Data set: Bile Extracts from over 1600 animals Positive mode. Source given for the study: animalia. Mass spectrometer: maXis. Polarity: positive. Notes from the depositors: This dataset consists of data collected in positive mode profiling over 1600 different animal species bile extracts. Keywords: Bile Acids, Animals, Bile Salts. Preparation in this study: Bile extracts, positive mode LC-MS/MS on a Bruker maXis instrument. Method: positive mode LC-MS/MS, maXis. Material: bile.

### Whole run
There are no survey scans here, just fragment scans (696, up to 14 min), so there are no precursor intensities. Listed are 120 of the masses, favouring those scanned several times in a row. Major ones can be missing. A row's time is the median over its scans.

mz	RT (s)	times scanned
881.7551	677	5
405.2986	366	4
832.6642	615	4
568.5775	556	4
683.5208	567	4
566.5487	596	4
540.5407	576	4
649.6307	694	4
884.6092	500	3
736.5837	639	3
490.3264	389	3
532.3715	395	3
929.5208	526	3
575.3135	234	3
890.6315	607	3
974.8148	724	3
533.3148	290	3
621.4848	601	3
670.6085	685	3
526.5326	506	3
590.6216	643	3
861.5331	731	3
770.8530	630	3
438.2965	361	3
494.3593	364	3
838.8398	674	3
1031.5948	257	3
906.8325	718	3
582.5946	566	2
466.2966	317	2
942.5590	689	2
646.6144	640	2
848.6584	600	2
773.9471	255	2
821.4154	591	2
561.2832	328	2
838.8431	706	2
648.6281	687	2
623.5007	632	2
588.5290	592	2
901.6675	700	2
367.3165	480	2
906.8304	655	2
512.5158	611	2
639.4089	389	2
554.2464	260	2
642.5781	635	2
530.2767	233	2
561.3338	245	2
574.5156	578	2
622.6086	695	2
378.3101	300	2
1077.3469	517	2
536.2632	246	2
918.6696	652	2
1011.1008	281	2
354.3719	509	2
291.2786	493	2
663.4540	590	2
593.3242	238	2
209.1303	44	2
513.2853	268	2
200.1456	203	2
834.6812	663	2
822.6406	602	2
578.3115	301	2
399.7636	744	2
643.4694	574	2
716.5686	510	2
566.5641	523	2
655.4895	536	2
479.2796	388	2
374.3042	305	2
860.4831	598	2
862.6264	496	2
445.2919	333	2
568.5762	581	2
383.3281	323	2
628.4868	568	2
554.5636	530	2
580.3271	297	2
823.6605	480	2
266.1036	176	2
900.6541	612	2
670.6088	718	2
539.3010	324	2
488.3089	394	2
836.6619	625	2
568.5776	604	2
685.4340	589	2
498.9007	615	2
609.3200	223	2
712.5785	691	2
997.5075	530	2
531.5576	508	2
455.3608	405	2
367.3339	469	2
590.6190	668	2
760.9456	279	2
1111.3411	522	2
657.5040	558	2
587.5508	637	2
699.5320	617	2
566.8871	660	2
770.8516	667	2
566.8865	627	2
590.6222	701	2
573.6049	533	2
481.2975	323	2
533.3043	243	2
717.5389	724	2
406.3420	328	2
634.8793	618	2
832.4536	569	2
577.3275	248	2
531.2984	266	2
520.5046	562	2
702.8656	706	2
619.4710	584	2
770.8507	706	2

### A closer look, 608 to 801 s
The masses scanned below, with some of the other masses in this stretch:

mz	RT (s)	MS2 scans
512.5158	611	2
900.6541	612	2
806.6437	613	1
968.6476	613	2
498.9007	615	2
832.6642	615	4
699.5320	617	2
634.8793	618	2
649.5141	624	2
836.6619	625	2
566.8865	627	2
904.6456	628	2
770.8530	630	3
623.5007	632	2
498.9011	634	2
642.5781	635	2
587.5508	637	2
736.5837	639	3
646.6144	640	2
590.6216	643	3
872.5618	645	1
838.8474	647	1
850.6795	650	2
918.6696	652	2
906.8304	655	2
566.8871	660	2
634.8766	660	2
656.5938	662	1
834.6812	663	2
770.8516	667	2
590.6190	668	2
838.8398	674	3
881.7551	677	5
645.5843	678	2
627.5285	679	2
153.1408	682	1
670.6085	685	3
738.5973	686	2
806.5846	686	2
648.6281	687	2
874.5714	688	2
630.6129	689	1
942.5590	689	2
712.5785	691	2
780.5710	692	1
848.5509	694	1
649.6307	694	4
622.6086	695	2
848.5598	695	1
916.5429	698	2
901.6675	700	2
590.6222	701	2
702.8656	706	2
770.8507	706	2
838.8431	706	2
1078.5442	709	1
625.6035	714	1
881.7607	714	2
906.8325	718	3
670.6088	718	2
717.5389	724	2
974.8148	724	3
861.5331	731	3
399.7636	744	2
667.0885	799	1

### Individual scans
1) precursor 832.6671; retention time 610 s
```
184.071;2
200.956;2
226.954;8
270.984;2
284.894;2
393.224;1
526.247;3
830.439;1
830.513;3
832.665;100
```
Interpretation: Ion formula C48H91NNaO8+; adduct and structure open. Another ion of the same compound would help confirm this.

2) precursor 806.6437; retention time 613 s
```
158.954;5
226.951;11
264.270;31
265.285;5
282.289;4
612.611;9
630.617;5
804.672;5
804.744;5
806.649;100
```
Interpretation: Ion formula probably C48H88NO8+. This scan alone may not settle the call.

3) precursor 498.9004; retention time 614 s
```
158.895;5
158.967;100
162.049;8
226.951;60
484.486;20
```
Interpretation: Reads as salt cluster ion. This scan alone may not settle the call. Estimated probability 0.78.

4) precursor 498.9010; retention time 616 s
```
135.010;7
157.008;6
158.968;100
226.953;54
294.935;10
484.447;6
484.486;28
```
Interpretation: Reads as salt cluster ion. Estimated probability 0.80.

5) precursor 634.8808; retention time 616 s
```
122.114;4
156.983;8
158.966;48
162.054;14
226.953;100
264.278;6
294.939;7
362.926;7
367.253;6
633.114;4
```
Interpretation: Reads as salt cluster ion. Estimated probability 0.80.

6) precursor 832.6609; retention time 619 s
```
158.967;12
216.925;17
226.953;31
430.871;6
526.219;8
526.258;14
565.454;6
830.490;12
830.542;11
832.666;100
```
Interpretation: Ion formula probably C48H91NNaO8+. Another ion of the same compound would help confirm this.

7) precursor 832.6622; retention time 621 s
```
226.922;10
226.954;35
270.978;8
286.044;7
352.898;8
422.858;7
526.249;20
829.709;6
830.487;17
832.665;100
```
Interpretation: Ion formula probably C48H91NNaO8+. Another ion of the same compound would help confirm this.

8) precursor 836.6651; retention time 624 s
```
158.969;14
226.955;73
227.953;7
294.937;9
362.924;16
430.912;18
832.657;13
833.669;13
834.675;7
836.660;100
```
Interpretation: Ion formula probably C47H93N2NaO6P+. The selected precursor is its M+1 isotope peak.

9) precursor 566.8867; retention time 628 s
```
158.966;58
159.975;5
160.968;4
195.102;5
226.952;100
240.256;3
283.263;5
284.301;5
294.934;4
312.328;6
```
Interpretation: Reads as salt cluster ion. Estimated probability 0.80.

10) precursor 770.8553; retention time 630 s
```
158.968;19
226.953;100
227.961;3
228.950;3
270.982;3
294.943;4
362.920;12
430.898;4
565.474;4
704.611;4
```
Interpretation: Reads as salt cluster ion. Estimated probability 0.90.

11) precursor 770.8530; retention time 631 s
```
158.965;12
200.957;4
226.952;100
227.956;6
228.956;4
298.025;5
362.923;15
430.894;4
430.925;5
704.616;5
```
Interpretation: Reads as salt cluster ion. Estimated probability 0.90.

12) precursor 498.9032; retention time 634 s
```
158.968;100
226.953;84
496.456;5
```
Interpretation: Reads as salt cluster ion. This scan alone may not settle the call. Estimated probability 0.78.

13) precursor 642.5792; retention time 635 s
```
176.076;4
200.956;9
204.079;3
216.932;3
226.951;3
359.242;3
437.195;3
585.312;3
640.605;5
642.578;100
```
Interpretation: Ion formula probably C42H76NO3+. This scan alone may not settle the call.

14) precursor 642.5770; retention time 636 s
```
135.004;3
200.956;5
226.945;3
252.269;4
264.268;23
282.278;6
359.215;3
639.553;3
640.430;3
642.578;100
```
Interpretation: Tentatively the lipid Cer 42:5;O2 (C42H75NO3, [M+H]+). This scan alone may not settle the call. Estimated probability 0.65.
Peaks:
642.578 C42H76NO3+ precursor
282.278 C18H36NO+
264.268 C18H34N+
252.269 C17H34N+

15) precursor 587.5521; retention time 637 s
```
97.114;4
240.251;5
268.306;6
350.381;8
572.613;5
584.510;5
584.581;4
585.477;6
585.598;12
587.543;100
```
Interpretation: Reads as inorganic or metal-containing ion. This scan alone may not settle the call. Estimated probability 0.77.

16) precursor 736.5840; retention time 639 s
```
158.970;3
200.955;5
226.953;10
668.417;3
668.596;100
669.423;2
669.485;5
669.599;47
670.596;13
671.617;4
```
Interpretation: Ion formula probably C45H79NNaO5+. Another ion of the same compound would help confirm this. Estimated probability 0.54.

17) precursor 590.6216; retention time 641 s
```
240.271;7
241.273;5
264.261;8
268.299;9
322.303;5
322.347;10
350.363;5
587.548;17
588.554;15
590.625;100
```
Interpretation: No confident match or formula.

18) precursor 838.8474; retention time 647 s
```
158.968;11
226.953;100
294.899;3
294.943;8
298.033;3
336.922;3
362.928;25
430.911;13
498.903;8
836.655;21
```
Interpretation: Likely salt cluster ion: C12H8O20F6Na11+. Estimated probability 0.89.

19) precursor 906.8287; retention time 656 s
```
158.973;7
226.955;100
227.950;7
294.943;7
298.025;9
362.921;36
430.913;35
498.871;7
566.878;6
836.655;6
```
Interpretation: Reads as salt cluster ion. This scan alone may not settle the call. Estimated probability 0.82.

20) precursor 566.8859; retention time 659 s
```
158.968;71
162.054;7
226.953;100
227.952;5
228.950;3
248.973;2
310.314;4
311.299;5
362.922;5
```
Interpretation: Reads as salt cluster ion. Estimated probability 0.80.

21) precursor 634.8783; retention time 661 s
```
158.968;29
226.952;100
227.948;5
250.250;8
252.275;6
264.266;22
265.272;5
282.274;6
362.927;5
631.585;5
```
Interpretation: Reads as salt cluster ion. Estimated probability 0.80.

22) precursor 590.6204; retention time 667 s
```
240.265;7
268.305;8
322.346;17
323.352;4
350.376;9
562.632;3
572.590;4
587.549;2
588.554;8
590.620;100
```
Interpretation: Ion formula probably C40H80NO+. Estimated probability 0.62.
Peaks:
590.620 C40H80NO+ precursor
562.632 C39H80N+ loss of CO
350.376 C24H48N+
322.346 C22H44N+
Possible structures for C40H79NO [M+H]+ (probability):
N-[(Z)-octadec-9-enyl]docosanamide, CCCCCCCCC=CCCCCCCCCNC(=O)CCCCCCCCCCCCCCCCCCCCC (0.16)
N-[(Z)-hexadec-9-enyl]tetracosanamide, CCCCCCC=CCCCCCCCCNC(=O)CCCCCCCCCCCCCCCCCCCCCCC (0.12)
N-[(E)-docos-13-enyl]octadecanamide, CCCCCCCCC=CCCCCCCCCCCCCNC(=O)CCCCCCCCCCCCCCCCC (0.08)
N-octadecyldocos-13-enamide, CCCCCCCCC=CCCCCCCCCCCCC(=O)NCCCCCCCCCCCCCCCCCC (0.07)
other (0.57)

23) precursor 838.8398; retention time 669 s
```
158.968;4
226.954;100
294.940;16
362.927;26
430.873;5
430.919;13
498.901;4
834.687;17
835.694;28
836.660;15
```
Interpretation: Reads as salt cluster ion. Estimated probability 0.89.

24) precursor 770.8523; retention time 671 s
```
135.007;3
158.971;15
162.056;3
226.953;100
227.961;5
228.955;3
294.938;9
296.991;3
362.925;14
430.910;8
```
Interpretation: Reads as salt cluster ion. Estimated probability 0.90.

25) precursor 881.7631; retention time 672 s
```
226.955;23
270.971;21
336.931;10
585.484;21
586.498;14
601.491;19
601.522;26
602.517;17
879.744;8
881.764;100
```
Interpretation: Ion formula probably C57H101O6+. This scan alone may not settle the call.

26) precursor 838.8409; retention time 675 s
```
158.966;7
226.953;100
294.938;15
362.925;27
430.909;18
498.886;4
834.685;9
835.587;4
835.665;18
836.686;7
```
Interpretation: Reads as salt cluster ion. Estimated probability 0.89.

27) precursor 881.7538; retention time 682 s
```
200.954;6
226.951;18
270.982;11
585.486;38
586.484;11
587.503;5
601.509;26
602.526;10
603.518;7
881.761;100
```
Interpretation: Ion formula probably C57H101O6+.

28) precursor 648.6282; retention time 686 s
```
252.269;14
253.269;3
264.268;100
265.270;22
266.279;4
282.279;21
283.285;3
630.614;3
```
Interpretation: The fragments point to ceramide: Cer 18:1;O2/24:1, C42H81NO3, [M+H]+. Double-bond positions are not determined.
Peaks:
282.279 C18H36NO+
264.268 C18H34N+
252.269 C17H34N+

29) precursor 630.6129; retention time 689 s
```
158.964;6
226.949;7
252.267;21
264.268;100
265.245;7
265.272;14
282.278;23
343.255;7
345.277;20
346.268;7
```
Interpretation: Appears at about the same time as scan 28, and the two masses fit one molecule, C42H81NO3, as [M+H]+ there and [M+H-H2O]+ here. Tentatively the lipid Cer 42:2;O2 (C42H81NO3, [M+H-H2O]+). Estimated probability 0.64.
Peaks:
345.277 C23H37O2+
282.278 C18H36NO+
264.268 C18H34N+
252.267 C17H34N+

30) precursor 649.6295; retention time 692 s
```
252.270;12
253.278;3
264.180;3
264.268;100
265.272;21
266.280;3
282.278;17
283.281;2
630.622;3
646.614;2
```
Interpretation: Tentatively the lipid Cer 42:2;O2 (C42H81NO3, [M+H]+). The selected precursor is its M+1 isotope peak. Estimated probability 0.56.

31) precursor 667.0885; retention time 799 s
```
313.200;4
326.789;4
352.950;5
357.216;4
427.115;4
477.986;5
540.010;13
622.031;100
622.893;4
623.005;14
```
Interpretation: Neutral losses: C2H7N to 622.031.

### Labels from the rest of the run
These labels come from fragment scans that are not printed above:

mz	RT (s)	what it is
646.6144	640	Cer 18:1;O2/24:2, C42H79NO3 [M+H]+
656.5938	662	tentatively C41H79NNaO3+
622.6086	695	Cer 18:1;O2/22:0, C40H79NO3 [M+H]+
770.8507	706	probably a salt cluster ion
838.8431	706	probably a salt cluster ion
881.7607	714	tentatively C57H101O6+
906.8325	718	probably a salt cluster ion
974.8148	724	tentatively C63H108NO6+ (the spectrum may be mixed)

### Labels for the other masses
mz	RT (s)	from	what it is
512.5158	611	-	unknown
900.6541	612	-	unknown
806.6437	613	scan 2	tentatively C48H88NO8+
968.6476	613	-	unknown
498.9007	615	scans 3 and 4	probably a salt cluster ion
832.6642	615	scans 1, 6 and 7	probably C48H91NNaO8+
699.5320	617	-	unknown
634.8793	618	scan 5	probably a salt cluster ion
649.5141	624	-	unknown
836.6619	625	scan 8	perhaps an isotope peak of C47H93N2NaO6P+
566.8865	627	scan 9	probably a salt cluster ion
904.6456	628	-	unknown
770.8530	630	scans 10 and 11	probably a salt cluster ion
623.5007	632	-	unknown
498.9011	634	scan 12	probably a salt cluster ion
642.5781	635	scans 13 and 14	tentatively Cer 42:5;O2, C42H75NO3 [M+H]+
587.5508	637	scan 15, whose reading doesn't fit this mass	unknown
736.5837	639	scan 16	tentatively C45H79NNaO5+
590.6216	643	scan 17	unknown
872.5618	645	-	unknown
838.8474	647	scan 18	probably a salt cluster ion
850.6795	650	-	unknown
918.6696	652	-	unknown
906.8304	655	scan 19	probably a salt cluster ion
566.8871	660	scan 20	probably a salt cluster ion
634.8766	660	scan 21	probably a salt cluster ion
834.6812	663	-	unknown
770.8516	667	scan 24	probably a salt cluster ion
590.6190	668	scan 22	tentatively C40H80NO+
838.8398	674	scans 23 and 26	probably a salt cluster ion
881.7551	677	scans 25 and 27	tentatively C57H101O6+
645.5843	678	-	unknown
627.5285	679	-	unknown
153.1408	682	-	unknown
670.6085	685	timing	probably [M+Na]+ of the molecule that gives 648.6281 (Cer 18:1;O2/24:1)
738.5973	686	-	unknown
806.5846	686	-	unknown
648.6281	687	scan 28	Cer 18:1;O2/24:1, C42H81NO3 [M+H]+
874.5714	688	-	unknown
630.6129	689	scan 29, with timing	probably [M+H-H2O]+ of the molecule that gives 648.6281 (Cer 18:1;O2/24:1)
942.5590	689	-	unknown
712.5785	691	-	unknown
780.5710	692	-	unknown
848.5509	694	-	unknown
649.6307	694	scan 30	perhaps an isotope peak of C42H82NO3+
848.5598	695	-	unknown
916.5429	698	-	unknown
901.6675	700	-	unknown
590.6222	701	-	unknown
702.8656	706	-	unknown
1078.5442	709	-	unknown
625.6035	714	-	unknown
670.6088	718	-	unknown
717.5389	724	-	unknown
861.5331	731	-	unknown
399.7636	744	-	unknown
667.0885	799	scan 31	unknown

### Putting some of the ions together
- At 687 s, 3 masses probably come from one molecule, Cer 18:1;O2/24:1 (C42H81NO3): 648.6281 [M+H]+, 670.6085 [M+Na]+ and 630.6129 [M+H-H2O]+.